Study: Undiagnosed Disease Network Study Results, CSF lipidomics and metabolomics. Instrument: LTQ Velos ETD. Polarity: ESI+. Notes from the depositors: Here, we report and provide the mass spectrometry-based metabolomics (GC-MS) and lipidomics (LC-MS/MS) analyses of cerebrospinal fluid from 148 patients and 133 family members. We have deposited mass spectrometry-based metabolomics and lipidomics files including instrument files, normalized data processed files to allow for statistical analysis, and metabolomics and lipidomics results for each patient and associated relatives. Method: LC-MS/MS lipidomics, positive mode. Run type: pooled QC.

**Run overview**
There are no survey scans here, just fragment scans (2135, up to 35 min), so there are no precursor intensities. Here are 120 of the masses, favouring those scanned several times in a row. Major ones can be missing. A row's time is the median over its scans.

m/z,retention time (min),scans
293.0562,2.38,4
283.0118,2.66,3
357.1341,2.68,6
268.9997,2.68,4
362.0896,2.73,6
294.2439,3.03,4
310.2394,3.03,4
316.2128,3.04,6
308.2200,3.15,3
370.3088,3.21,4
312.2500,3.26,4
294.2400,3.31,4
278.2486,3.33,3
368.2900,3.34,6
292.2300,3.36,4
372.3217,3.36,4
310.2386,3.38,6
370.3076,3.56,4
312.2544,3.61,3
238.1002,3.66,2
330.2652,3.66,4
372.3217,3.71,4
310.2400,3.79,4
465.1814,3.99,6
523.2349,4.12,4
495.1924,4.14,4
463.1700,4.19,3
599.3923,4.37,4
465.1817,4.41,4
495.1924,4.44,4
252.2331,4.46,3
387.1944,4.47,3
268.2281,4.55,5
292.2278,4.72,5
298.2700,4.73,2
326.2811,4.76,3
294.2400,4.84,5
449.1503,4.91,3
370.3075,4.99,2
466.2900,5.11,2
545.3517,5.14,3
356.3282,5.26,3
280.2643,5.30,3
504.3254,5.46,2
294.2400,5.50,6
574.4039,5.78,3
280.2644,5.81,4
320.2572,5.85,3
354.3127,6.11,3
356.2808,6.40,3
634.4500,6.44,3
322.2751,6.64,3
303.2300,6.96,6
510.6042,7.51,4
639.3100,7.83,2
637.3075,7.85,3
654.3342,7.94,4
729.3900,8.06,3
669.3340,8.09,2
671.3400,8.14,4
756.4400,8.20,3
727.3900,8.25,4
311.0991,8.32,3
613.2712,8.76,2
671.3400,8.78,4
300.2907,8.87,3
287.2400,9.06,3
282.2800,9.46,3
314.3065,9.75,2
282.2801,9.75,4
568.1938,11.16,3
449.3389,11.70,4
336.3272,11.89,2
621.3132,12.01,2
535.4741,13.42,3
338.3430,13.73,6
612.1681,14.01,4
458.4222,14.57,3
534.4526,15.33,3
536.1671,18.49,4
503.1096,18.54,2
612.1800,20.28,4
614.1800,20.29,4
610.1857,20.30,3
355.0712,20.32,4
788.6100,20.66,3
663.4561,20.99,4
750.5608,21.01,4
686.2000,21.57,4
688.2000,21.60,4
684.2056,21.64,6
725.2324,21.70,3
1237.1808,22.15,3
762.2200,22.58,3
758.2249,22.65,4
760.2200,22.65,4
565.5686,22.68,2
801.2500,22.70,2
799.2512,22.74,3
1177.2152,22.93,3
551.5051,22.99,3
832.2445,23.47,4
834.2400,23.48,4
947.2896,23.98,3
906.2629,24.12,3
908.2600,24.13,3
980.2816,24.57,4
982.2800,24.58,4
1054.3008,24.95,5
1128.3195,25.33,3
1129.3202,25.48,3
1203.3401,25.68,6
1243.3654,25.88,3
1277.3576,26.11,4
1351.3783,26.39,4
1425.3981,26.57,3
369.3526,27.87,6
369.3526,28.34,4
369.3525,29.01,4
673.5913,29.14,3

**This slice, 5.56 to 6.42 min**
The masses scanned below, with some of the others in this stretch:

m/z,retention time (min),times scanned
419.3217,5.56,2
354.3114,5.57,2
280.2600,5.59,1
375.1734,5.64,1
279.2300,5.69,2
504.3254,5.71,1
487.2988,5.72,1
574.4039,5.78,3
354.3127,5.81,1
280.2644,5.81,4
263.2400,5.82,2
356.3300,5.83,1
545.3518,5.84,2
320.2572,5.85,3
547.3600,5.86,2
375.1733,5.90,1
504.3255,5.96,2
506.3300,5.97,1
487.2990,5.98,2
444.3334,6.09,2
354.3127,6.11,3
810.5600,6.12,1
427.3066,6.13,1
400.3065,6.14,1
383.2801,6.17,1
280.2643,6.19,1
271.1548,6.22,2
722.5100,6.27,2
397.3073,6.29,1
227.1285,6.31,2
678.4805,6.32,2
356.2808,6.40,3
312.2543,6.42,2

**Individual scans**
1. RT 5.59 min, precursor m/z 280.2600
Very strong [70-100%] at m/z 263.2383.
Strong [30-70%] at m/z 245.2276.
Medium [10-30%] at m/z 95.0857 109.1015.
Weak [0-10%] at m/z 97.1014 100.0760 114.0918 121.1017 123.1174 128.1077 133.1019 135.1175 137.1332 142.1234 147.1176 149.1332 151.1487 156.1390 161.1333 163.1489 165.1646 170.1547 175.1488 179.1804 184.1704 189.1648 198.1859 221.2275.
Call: No confident formula. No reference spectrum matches.

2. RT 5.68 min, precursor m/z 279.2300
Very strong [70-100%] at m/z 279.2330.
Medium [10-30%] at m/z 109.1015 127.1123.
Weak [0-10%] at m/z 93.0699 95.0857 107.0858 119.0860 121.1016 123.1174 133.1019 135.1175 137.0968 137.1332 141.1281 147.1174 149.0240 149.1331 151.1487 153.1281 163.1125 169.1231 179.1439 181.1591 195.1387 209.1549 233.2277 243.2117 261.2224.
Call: Composition C18H31O2+; not identified further. Estimated probability 1.00.
Peak formulas, by exact mass:
m/z 279.2330 C18H31O2+ precursor
m/z 261.2224 C18H29O+ loss of H2O
m/z 243.2117 C18H27+ loss of 2 H2O
m/z 233.2277 C17H29+ loss of CH2O2
m/z 209.1549 C13H21O2+ loss of C5H10
m/z 195.1387 C12H19O2+ loss of C6H12
m/z 181.1591 C12H21O+ loss of C6H10O
m/z 179.1439 C12H19O+ loss of C6H12O
m/z 169.1231 C10H17O2+ loss of C8H14
m/z 163.1125 C11H15O+ loss of C7H16O
m/z 153.1281 C10H17O+ loss of C8H14O
m/z 151.1487 C11H19+ loss of C7H12O2
m/z 149.1331 C11H17+ loss of C7H14O2
m/z 147.1174 C11H15+ loss of C7H16O2
m/z 141.1281 C9H17O+ loss of C9H14O
m/z 137.1332 C10H17+ loss of C8H14O2
m/z 137.0968 C9H13O+ loss of C9H18O
m/z 135.1175 C10H15+ loss of C8H16O2
m/z 133.1019 C10H13+ loss of C8H18O2
m/z 127.1123 C8H15O+ loss of C10H16O
m/z 123.1174 C9H15+ loss of C9H16O2
m/z 121.1016 C9H13+ loss of C9H18O2
m/z 119.0860 C9H11+ loss of C9H20O2
m/z 109.1015 C8H13+ loss of C10H18O2
m/z 107.0858 C8H11+ loss of C10H20O2
m/z 95.0857 C7H11+ loss of C11H20O2
m/z 93.0699 C7H9+ loss of C11H22O2

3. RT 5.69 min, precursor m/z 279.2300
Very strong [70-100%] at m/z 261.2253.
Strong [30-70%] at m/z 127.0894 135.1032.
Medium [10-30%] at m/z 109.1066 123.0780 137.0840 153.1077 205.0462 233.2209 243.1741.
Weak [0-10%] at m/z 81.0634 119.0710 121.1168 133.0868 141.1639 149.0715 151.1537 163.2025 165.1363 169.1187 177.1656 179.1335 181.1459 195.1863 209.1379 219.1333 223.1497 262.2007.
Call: Composition C18H31O2+; not identified further. This scan alone may not settle the call. Some main peaks are unassigned, so the spectrum may be mixed.

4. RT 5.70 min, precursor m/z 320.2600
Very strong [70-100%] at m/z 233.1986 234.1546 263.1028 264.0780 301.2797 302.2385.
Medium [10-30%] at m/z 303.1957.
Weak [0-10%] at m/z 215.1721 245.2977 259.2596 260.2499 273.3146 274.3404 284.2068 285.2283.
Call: Tentative composition C20H34NO2+. This ion alone may not settle the call.

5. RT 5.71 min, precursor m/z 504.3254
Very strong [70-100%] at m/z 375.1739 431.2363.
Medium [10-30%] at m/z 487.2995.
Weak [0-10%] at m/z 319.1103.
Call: Tentative composition C29H47NO4P+. Estimated probability 0.59.
Peak formulas, by exact mass:
m/z 487.2995 C29H44O4P+ loss of NH3
m/z 431.2363 C25H36O4P+ loss of C4H11N
m/z 375.1739 C21H28O4P+ loss of C8H19N
m/z 319.1103 C17H20O4P+ loss of C12H27N
Structure candidates for C29H43O4P [M+NH4]+, most likely first:
CC(C)(C)c1cc2c(c(C(C)(C)C)c1)OP(=O)(O)Oc1c(cc(C(C)(C)C)cc1C(C)(C)C)C2 0.47
none of these 0.53

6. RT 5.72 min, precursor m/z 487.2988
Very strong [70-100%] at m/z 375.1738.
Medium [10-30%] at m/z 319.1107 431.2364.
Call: Tentatively CC(C)(C)c1cc2c(c(C(C)(C)C)c1)OP(=O)(O)Oc1c(cc(C(C)(C)C)cc1C(C)(C)C)C2 (C29H43O4P, [M+H]+). Estimated probability 0.54. Likely class: Organic phosphoric acids and derivatives.
Peak formulas, by exact mass:
m/z 431.2364 C25H36O4P+ loss of C4H8
m/z 375.1738 C21H28O4P+ loss of C8H16
m/z 319.1107 C17H20O4P+ loss of C12H24
Structure candidates for C29H43O4P [M+H]+, most likely first:
CC(C)(C)c1cc2c(c(C(C)(C)C)c1)OP(=O)(O)Oc1c(cc(C(C)(C)C)cc1C(C)(C)C)C2 0.54
CC(C)(C)c1ccc2c(C(C)(C)C)c1Cc1c(C(C)(C)C)ccc(c1C(C)(C)C)OP(=O)(O)O2 0.04
COP1(=O)Oc2c(cc(C(C)(C)C)cc2C(C)(C)C)-c2cc(C(C)(C)C)cc(C(C)(C)C)c2O1 0.04
CC(C)(C)c1cc2c(c(C(C)(C)C)c1)Cc1c(cc(C(C)(C)C)cc1C(C)(C)C)OP(=O)(O)O2 0.04
none of these 0.34

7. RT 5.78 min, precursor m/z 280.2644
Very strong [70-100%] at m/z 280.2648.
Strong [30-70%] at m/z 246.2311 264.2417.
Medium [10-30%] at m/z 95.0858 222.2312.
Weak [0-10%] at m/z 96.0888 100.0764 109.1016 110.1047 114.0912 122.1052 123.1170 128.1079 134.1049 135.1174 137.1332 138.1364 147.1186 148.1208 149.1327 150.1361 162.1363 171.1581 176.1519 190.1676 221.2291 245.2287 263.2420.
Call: Composition C18H34NO+; not identified further. This scan alone may not settle the call. Some main peaks are unassigned, so the spectrum may be mixed.

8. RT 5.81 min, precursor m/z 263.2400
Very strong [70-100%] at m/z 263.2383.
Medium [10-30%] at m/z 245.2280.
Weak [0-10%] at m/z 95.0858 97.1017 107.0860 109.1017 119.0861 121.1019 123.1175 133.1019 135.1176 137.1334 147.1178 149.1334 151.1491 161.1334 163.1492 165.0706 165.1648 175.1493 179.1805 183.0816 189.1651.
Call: Ion C18H31O+, likely [M+H-H2O]+ of C18H32O2; structure open. Estimated probability 0.81.
Peak formulas, by exact mass:
m/z 263.2383 C18H31O+ precursor
m/z 245.2280 C18H29+ loss of H2O
m/z 189.1651 C14H21+ loss of C4H10O
m/z 179.1805 C13H23+ loss of C5H8O
m/z 175.1493 C13H19+ loss of C5H12O
m/z 165.1648 C12H21+ loss of C6H10O
m/z 163.1492 C12H19+ loss of C6H12O
m/z 161.1334 C12H17+ loss of C6H14O
m/z 151.1491 C11H19+ loss of C7H12O
m/z 149.1334 C11H17+ loss of C7H14O
m/z 147.1178 C11H15+ loss of C7H16O
m/z 137.1334 C10H17+ loss of C8H14O
m/z 135.1176 C10H15+ loss of C8H16O
m/z 133.1019 C10H13+ loss of C8H18O
m/z 123.1175 C9H15+ loss of C9H16O
m/z 121.1019 C9H13+ loss of C9H18O
m/z 119.0861 C9H11+ loss of C9H20O
m/z 109.1017 C8H13+ loss of C10H18O
m/z 107.0860 C8H11+ loss of C10H20O
m/z 97.1017 C7H13+ loss of C11H18O
m/z 95.0858 C7H11+ loss of C11H20O

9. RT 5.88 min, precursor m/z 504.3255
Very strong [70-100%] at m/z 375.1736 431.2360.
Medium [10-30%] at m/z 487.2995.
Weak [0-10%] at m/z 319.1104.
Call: Tentative composition C29H47NO4P+. Estimated probability 0.59.
Peak formulas, by exact mass:
m/z 487.2995 C29H44O4P+ loss of NH3
m/z 431.2360 C25H36O4P+ loss of C4H11N
m/z 375.1736 C21H28O4P+ loss of C8H19N
m/z 319.1104 C17H20O4P+ loss of C12H27N
Structure candidates for C29H43O4P [M+NH4]+, most likely first:
CC(C)(C)c1cc2c(c(C(C)(C)C)c1)OP(=O)(O)Oc1c(cc(C(C)(C)C)cc1C(C)(C)C)C2 0.47
none of these 0.53

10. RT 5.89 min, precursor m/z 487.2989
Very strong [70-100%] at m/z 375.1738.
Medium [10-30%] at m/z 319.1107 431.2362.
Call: Tentatively CC(C)(C)c1cc2c(c(C(C)(C)C)c1)OP(=O)(O)Oc1c(cc(C(C)(C)C)cc1C(C)(C)C)C2 (C29H43O4P, [M+H]+). Estimated probability 0.54.
Peak formulas, by exact mass:
m/z 431.2362 C25H36O4P+ loss of C4H8
m/z 375.1738 C21H28O4P+ loss of C8H16
m/z 319.1107 C17H20O4P+ loss of C12H24
Structure candidates for C29H43O4P [M+H]+, most likely first:
CC(C)(C)c1cc2c(c(C(C)(C)C)c1)OP(=O)(O)Oc1c(cc(C(C)(C)C)cc1C(C)(C)C)C2 0.54
CC(C)(C)c1ccc2c(C(C)(C)C)c1Cc1c(C(C)(C)C)ccc(c1C(C)(C)C)OP(=O)(O)O2 0.04
COP1(=O)Oc2c(cc(C(C)(C)C)cc2C(C)(C)C)-c2cc(C(C)(C)C)cc(C(C)(C)C)c2O1 0.04
CC(C)(C)c1cc2c(c(C(C)(C)C)c1)Cc1c(cc(C(C)(C)C)cc1C(C)(C)C)OP(=O)(O)O2 0.04
none of these 0.34

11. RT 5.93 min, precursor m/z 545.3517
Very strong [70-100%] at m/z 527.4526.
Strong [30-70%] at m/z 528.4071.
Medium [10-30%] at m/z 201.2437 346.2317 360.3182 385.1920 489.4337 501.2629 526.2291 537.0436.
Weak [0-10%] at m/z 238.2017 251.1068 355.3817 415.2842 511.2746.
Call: Tentative composition C31H50N2O4P+. This ion alone may not settle the call. Some main peaks are unassigned, so the spectrum may be mixed.

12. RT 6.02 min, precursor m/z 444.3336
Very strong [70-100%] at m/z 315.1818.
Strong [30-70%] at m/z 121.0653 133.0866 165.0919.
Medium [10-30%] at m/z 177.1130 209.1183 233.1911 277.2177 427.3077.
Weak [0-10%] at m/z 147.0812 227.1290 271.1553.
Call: Likely CC(C)(C)CC(C)(C)c1ccc(OCCOCCOCCOCCOCCO)cc1 (C24H42O6, [M+NH4]+). Estimated probability 0.71. Likely class: Benzene and substituted derivatives.
Peak formulas, by exact mass:
m/z 427.3077 C24H43O6+ loss of NH3
m/z 315.1818 C16H27O6+ loss of C8H19N
m/z 271.1553 C14H23O5+ loss of C10H23NO
m/z 233.1911 C16H25O+
m/z 227.1290 C12H19O4+
m/z 209.1183 C12H17O3+
m/z 165.0919 C10H13O2+
m/z 147.0812 C10H11O+
m/z 121.0653 C8H9O+
Structure candidates for C24H42O6 [M+NH4]+, most likely first:
CC(C)(C)CC(C)(C)c1ccc(OCCOCCOCCOCCOCCO)cc1 0.71
CCCCCC(C)(C)c1ccc(OCCOCCOCCOCCOCCO)cc1 0.04
none of these 0.25

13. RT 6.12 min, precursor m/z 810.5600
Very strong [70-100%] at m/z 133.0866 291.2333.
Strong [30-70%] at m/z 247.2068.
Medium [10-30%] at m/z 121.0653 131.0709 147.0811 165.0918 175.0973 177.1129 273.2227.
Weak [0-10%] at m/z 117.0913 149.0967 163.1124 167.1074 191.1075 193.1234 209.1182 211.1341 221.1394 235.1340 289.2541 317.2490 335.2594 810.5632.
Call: Tentatively CCCCCCCCCc1ccc(OCCOCCOCCOCCOCCOCCOCCOCCOCCOCCOCCOCCOCCO)cc1 or a related isomer (C41H76O14, [M+NH4]+). Estimated probability 0.53. Likely class: Phenol ethers.
Peak formulas, by exact mass:
m/z 810.5632 C41H80NO14+ precursor
m/z 335.2594 C21H35O3+
m/z 317.2490 C21H33O2+
m/z 291.2333 C19H31O2+
m/z 289.2541 C20H33O+
m/z 273.2227 C19H29O+
m/z 247.2068 C17H27O+
m/z 221.1394 C10H21O5+
m/z 211.1341 C12H19O3+
m/z 209.1182 C12H17O3+
m/z 193.1234 C12H17O2+
m/z 191.1075 C12H15O2+
m/z 177.1129 C8H17O4+
m/z 175.0973 C8H15O4+
m/z 165.0918 C10H13O2+
m/z 149.0967 C10H13O+
m/z 147.0811 C10H11O+
m/z 133.0866 C6H13O3+
m/z 131.0709 C6H11O3+
m/z 121.0653 C8H9O+
Structure candidates for C41H76O14 [M+NH4]+, most likely first:
CCCCCCCCCc1ccc(OCCOCCOCCOCCOCCOCCOCCOCCOCCOCCOCCOCCOCCO)cc1 0.38
CCC(C)CCC(CC)c1ccc(OCCOCCOCCOCCOCCOCCOCCOCCOCCOCCOCCOCCOCCO)cc1 0.06
CCCCCCC(C)(C)c1ccc(OCCOCCOCCOCCOCCOCCOCCOCCOCCOCCOCCOCCOCCO)cc1 0.05
CCCCCC(C)(CC)c1ccc(OCCOCCOCCOCCOCCOCCOCCOCCOCCOCCOCCOCCOCCO)cc1 0.04
none of these 0.47

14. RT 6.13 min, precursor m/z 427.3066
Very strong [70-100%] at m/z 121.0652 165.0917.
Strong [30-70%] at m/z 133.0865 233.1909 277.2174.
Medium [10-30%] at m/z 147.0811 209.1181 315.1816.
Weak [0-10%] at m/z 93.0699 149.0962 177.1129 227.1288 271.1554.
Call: Comes out with scan 12, and together they fit one molecule, C24H42O6, as [M+NH4]+ there and [M+H]+ here. Tentatively CC(C)(C)CC(C)(C)c1ccc(OCCOCCOCCOCCOCCO)cc1 (C24H42O6, [M+H]+). Estimated probability 0.69.
Peak formulas, by exact mass:
m/z 315.1816 C16H27O6+ loss of C8H16
m/z 277.2174 C18H29O2+ loss of C6H14O4
m/z 271.1554 C14H23O5+ loss of C10H20O
m/z 233.1909 C16H25O+ loss of C8H18O5
m/z 227.1288 C12H19O4+
m/z 209.1181 C12H17O3+
m/z 165.0917 C10H13O2+
m/z 147.0811 C10H11O+
m/z 121.0652 C8H9O+
Structure candidates for C24H42O6 [M+H]+, most likely first:
CC(C)(C)CC(C)(C)c1ccc(OCCOCCOCCOCCOCCO)cc1 0.69
CCCCCC(C)(C)c1ccc(OCCOCCOCCOCCOCCO)cc1 0.04
none of these 0.27

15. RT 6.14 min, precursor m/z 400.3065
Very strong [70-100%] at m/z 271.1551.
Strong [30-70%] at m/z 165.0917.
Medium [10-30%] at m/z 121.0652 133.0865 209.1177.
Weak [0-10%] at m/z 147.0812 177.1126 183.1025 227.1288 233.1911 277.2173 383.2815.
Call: Tentatively Triton X-45(n=4), CC(C)(C)CC(C)(C)c1ccc(OCCOCCOCCOCCO)cc1 (C22H38O5, [M+NH4]+). Estimated probability 0.62.
Peak formulas, by exact mass:
m/z 271.1551 C14H23O5+ loss of C8H19N
m/z 209.1177 C12H17O3+
m/z 165.0917 C10H13O2+
m/z 121.0652 C8H9O+
Structure candidates for C22H38O5 [M+NH4]+, most likely first:
Triton X-45(n=4), CC(C)(C)CC(C)(C)c1ccc(OCCOCCOCCOCCO)cc1 0.62
CCCCCC(C)(C)c1ccc(OCCOCCOCCOCCO)cc1 0.04
none of these 0.34

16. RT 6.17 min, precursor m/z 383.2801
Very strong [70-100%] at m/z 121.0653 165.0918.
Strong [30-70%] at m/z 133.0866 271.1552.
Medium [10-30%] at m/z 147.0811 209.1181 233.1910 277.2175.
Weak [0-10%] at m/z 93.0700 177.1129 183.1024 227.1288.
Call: Appears at about the same time as scan 15, and the two masses fit one molecule, C22H38O5, as [M+NH4]+ there and [M+H]+ here. Likely Triton X-45(n=4), CC(C)(C)CC(C)(C)c1ccc(OCCOCCOCCOCCO)cc1 (C22H38O5, [M+H]+). Estimated probability 0.75.
Peak formulas, by exact mass:
m/z 277.2175 C18H29O2+ loss of C4H10O3
m/z 271.1552 C14H23O5+ loss of C8H16
m/z 233.1910 C16H25O+ loss of C6H14O4
m/z 227.1288 C12H19O4+ loss of C10H20O
m/z 209.1181 C12H17O3+ loss of C10H22O2
m/z 183.1024 C10H15O3+
m/z 165.0918 C10H13O2+
m/z 147.0811 C10H11O+
m/z 121.0653 C8H9O+
m/z 93.0700 C7H9+
Structure candidates for C22H38O5 [M+H]+, most likely first:
Triton X-45(n=4), CC(C)(C)CC(C)(C)c1ccc(OCCOCCOCCOCCO)cc1 0.75
none of these 0.25

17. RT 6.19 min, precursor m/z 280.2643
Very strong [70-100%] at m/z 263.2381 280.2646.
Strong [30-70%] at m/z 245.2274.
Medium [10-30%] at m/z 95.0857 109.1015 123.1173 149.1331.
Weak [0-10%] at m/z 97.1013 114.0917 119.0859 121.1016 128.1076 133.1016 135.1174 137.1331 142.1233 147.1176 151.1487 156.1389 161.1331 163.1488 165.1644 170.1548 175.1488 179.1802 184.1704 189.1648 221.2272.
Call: Composition C18H34NO+; not identified further. Estimated probability 1.00.
Peak formulas, by exact mass:
m/z 280.2646 C18H34NO+ precursor
m/z 263.2381 C18H31O+ loss of NH3
m/z 245.2274 C18H29+ loss of H2O + NH3
m/z 221.2272 C16H29+ loss of C2H5NO
m/z 184.1704 C11H22NO+ loss of C7H12
m/z 179.1802 C13H23+ loss of C5H11NO
m/z 170.1548 C10H20NO+ loss of C8H14
m/z 165.1644 C12H21+ loss of C6H13NO
m/z 163.1488 C12H19+ loss of C6H15NO
m/z 156.1389 C9H18NO+ loss of C9H16
m/z 151.1487 C11H19+ loss of C7H15NO
m/z 149.1331 C11H17+ loss of C7H17NO
m/z 147.1176 C11H15+
m/z 142.1233 C8H16NO+ loss of C10H18
m/z 137.1331 C10H17+ loss of C8H17NO
m/z 135.1174 C10H15+ loss of C8H19NO
m/z 133.1016 C10H13+
m/z 128.1076 C7H14NO+ loss of C11H20
m/z 123.1173 C9H15+ loss of C9H19NO
m/z 121.1016 C9H13+ loss of C9H21NO
m/z 119.0859 C9H11+
m/z 114.0917 C6H12NO+ loss of C12H22
m/z 109.1015 C8H13+ loss of C10H21NO
m/z 97.1013 C7H13+ loss of C11H21NO
m/z 95.0857 C7H11+ loss of C11H23NO

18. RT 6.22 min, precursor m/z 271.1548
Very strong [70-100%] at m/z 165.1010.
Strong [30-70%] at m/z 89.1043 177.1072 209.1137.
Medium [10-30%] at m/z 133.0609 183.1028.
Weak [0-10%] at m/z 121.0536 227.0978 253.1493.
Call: Composition C14H23O5+; not identified further. This scan alone may not settle the call. Some main peaks are unassigned, so the spectrum may be mixed.

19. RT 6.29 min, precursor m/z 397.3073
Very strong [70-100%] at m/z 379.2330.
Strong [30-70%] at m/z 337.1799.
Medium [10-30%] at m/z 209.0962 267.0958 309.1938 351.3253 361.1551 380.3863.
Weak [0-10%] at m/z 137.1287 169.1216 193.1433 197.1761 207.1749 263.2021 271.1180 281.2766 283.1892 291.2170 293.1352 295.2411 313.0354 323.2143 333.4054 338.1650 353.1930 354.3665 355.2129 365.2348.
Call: Tentative composition C22H41N2O4+. This ion alone may not settle the call.

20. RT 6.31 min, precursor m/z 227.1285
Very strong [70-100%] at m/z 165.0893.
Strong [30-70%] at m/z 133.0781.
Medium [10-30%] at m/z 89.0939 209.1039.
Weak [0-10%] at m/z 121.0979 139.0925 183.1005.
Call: Composition C12H19O4+; not identified further. This scan alone may not settle the call. Some main peaks are unassigned, so the spectrum may be mixed.

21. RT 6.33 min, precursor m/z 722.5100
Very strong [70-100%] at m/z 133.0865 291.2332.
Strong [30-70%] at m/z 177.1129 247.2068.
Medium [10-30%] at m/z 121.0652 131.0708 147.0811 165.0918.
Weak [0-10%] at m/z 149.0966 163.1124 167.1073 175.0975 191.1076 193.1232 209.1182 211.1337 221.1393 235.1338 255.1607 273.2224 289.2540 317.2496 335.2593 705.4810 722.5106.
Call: Tentatively CCCCCCCCCc1ccc(OCCOCCOCCOCCOCCOCCOCCOCCOCCOCCOCCO)cc1 or a related isomer (C37H68O12, [M+NH4]+). Estimated probability 0.53.
Peak formulas, by exact mass:
m/z 722.5106 C37H72NO12+ precursor
m/z 705.4810 C37H69O12+ loss of NH3
m/z 335.2593 C21H35O3+
m/z 317.2496 C21H33O2+
m/z 291.2332 C19H31O2+
m/z 273.2224 C19H29O+
m/z 247.2068 C17H27O+
m/z 221.1393 C10H21O5+
m/z 211.1337 C12H19O3+
m/z 209.1182 C12H17O3+
m/z 191.1076 C12H15O2+
m/z 177.1129 C8H17O4+
m/z 175.0975 C8H15O4+
m/z 165.0918 C10H13O2+
m/z 149.0966 C10H13O+
m/z 147.0811 C10H11O+
m/z 133.0865 C6H13O3+
m/z 131.0708 C6H11O3+
m/z 121.0652 C8H9O+
Structure candidates for C37H68O12 [M+NH4]+, most likely first:
CCCCCCCCCc1ccc(OCCOCCOCCOCCOCCOCCOCCOCCOCCOCCOCCO)cc1 0.39
CCCCCCC(C)(C)c1ccc(OCCOCCOCCOCCOCCOCCOCCOCCOCCOCCOCCO)cc1 0.05
CCC(C)CCC(CC)c1ccc(OCCOCCOCCOCCOCCOCCOCCOCCOCCOCCOCCO)cc1 0.05
CCCCCC(C)(CC)c1ccc(OCCOCCOCCOCCOCCOCCOCCOCCOCCOCCOCCO)cc1 0.04
none of these 0.47

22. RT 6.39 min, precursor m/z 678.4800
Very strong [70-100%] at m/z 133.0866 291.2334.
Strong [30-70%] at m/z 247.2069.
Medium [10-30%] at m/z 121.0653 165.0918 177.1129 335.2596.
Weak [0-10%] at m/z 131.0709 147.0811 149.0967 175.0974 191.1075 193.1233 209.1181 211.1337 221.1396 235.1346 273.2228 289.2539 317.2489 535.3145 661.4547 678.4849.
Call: Tentatively CCCCCCCCCc1ccc(OCCOCCOCCOCCOCCOCCOCCOCCOCCOCCO)cc1 or a related isomer (C35H64O11, [M+NH4]+). Estimated probability 0.53.
Peak formulas, by exact mass:
m/z 678.4849 C35H68NO11+ precursor
m/z 661.4547 C35H65O11+ loss of NH3
m/z 535.3145 C26H47O11+ loss of C9H21N
m/z 335.2596 C21H35O3+
m/z 317.2489 C21H33O2+
m/z 291.2334 C19H31O2+
m/z 273.2228 C19H29O+
m/z 247.2069 C17H27O+
m/z 221.1396 C10H21O5+
m/z 211.1337 C12H19O3+
m/z 209.1181 C12H17O3+
m/z 191.1075 C12H15O2+
m/z 177.1129 C8H17O4+
m/z 175.0974 C8H15O4+
m/z 165.0918 C10H13O2+
m/z 149.0967 C10H13O+
m/z 147.0811 C10H11O+
m/z 133.0866 C6H13O3+
m/z 131.0709 C6H11O3+
m/z 121.0653 C8H9O+
Structure candidates for C35H64O11 [M+NH4]+, most likely first:
CCCCCCCCCc1ccc(OCCOCCOCCOCCOCCOCCOCCOCCOCCOCCO)cc1 0.34
CC(C)CC(C)CC(C)c1ccc(OCCOCCOCCOCCOCCOCCOCCOCCOCCOCCO)cc1 0.06
CCC(C)CCC(CC)c1ccc(OCCOCCOCCOCCOCCOCCOCCOCCOCCOCCO)cc1 0.06
CCCCCCC(C)(C)c1ccc(OCCOCCOCCOCCOCCOCCOCCOCCOCCOCCO)cc1 0.04
CC(C)CCCCCCc1ccc(OCCOCCOCCOCCOCCOCCOCCOCCOCCOCCO)cc1 0.03
none of these 0.47

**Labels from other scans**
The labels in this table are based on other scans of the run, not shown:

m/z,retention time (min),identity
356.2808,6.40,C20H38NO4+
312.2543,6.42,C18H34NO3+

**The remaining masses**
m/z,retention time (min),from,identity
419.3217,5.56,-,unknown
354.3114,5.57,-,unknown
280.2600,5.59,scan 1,unknown
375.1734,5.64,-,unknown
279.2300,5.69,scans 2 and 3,C18H31O2+
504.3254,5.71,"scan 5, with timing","probably [M+NH4]+ of the molecule that gives 487.2988 (C29H43O4P), usually a lab contaminant"
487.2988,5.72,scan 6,"tentatively CC(C)(C)c1cc2c(c(C(C)(C)C)c1)OP(=O)(O)Oc1c(cc(C(C)(C)C)cc1C(C)(C)C)C2, C29H43O4P [M+H]+, usually a lab contaminant"
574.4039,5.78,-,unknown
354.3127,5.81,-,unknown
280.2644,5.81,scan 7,probably C18H34NO+ (the spectrum may be mixed)
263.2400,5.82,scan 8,probably C18H32O2 [M+H-H2O]+
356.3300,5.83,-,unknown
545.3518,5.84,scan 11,tentatively C31H50N2O4P+ (the spectrum may be mixed)
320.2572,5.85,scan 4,tentatively C20H34NO2+
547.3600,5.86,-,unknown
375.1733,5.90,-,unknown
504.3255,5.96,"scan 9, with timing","probably [M+NH4]+ of the molecule that gives 487.2990 (C29H43O4P), usually a lab contaminant"
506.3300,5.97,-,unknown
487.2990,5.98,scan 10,"tentatively CC(C)(C)c1cc2c(c(C(C)(C)C)c1)OP(=O)(O)Oc1c(cc(C(C)(C)C)cc1C(C)(C)C)C2, C29H43O4P [M+H]+, usually a lab contaminant"
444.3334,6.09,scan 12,"likely CC(C)(C)CC(C)(C)c1ccc(OCCOCCOCCOCCOCCO)cc1, C24H42O6 [M+NH4]+, usually a lab contaminant"
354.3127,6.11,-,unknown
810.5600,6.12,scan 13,"tentatively CCCCCCCCCc1ccc(OCCOCCOCCOCCOCCOCCOCCOCCOCCOCCOCCOCCOCCO)cc1 or an isomer, C41H76O14 [M+NH4]+, usually a lab contaminant"
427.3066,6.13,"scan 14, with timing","probably [M+H]+ of the molecule that gives 444.3334 (likely CC(C)(C)CC(C)(C)c1ccc(OCCOCCOCCOCCOCCO)cc1), usually a lab contaminant"
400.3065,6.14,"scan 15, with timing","probably [M+NH4]+ of the molecule that gives 383.2801 (likely Triton X-45(n=4)), usually a lab contaminant"
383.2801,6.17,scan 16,"likely Triton X-45(n=4), C22H38O5 [M+H]+, usually a lab contaminant"
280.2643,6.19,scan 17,C18H34NO+
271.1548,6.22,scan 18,probably C14H23O5+ (the spectrum may be mixed)
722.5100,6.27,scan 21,"tentatively CCCCCCCCCc1ccc(OCCOCCOCCOCCOCCOCCOCCOCCOCCOCCOCCO)cc1 or an isomer, C37H68O12 [M+NH4]+, usually a lab contaminant"
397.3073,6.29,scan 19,tentatively C22H41N2O4+
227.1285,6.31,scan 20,probably C12H19O4+ (the spectrum may be mixed)
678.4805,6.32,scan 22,"tentatively CCCCCCCCCc1ccc(OCCOCCOCCOCCOCCOCCOCCOCCOCCOCCO)cc1 or an isomer, C35H64O11 [M+NH4]+, usually a lab contaminant"

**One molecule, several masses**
- At 5.72 min, 2 masses probably come from one molecule, tentatively CC(C)(C)c1cc2c(c(C(C)(C)C)c1)OP(=O)(O)Oc1c(cc(C(C)(C)C)cc1C(C)(C)C)C2 (C29H43O4P), usually a lab contaminant: 487.2988 [M+H]+ and 504.3254 [M+NH4]+.
- At 5.98 min, 2 masses probably come from one molecule, tentatively CC(C)(C)c1cc2c(c(C(C)(C)C)c1)OP(=O)(O)Oc1c(cc(C(C)(C)C)cc1C(C)(C)C)C2 (C29H43O4P), usually a lab contaminant: 487.2990 [M+H]+ and 504.3255 [M+NH4]+.
- At 6.09 min, 2 masses probably come from one molecule, likely CC(C)(C)CC(C)(C)c1ccc(OCCOCCOCCOCCOCCO)cc1 (C24H42O6), usually a lab contaminant: 444.3334 [M+NH4]+ and 427.3066 [M+H]+.
- At 6.17 min, 2 masses probably come from one molecule, likely Triton X-45(n=4) (C22H38O5), usually a lab contaminant: 383.2801 [M+H]+ and 400.3065 [M+NH4]+.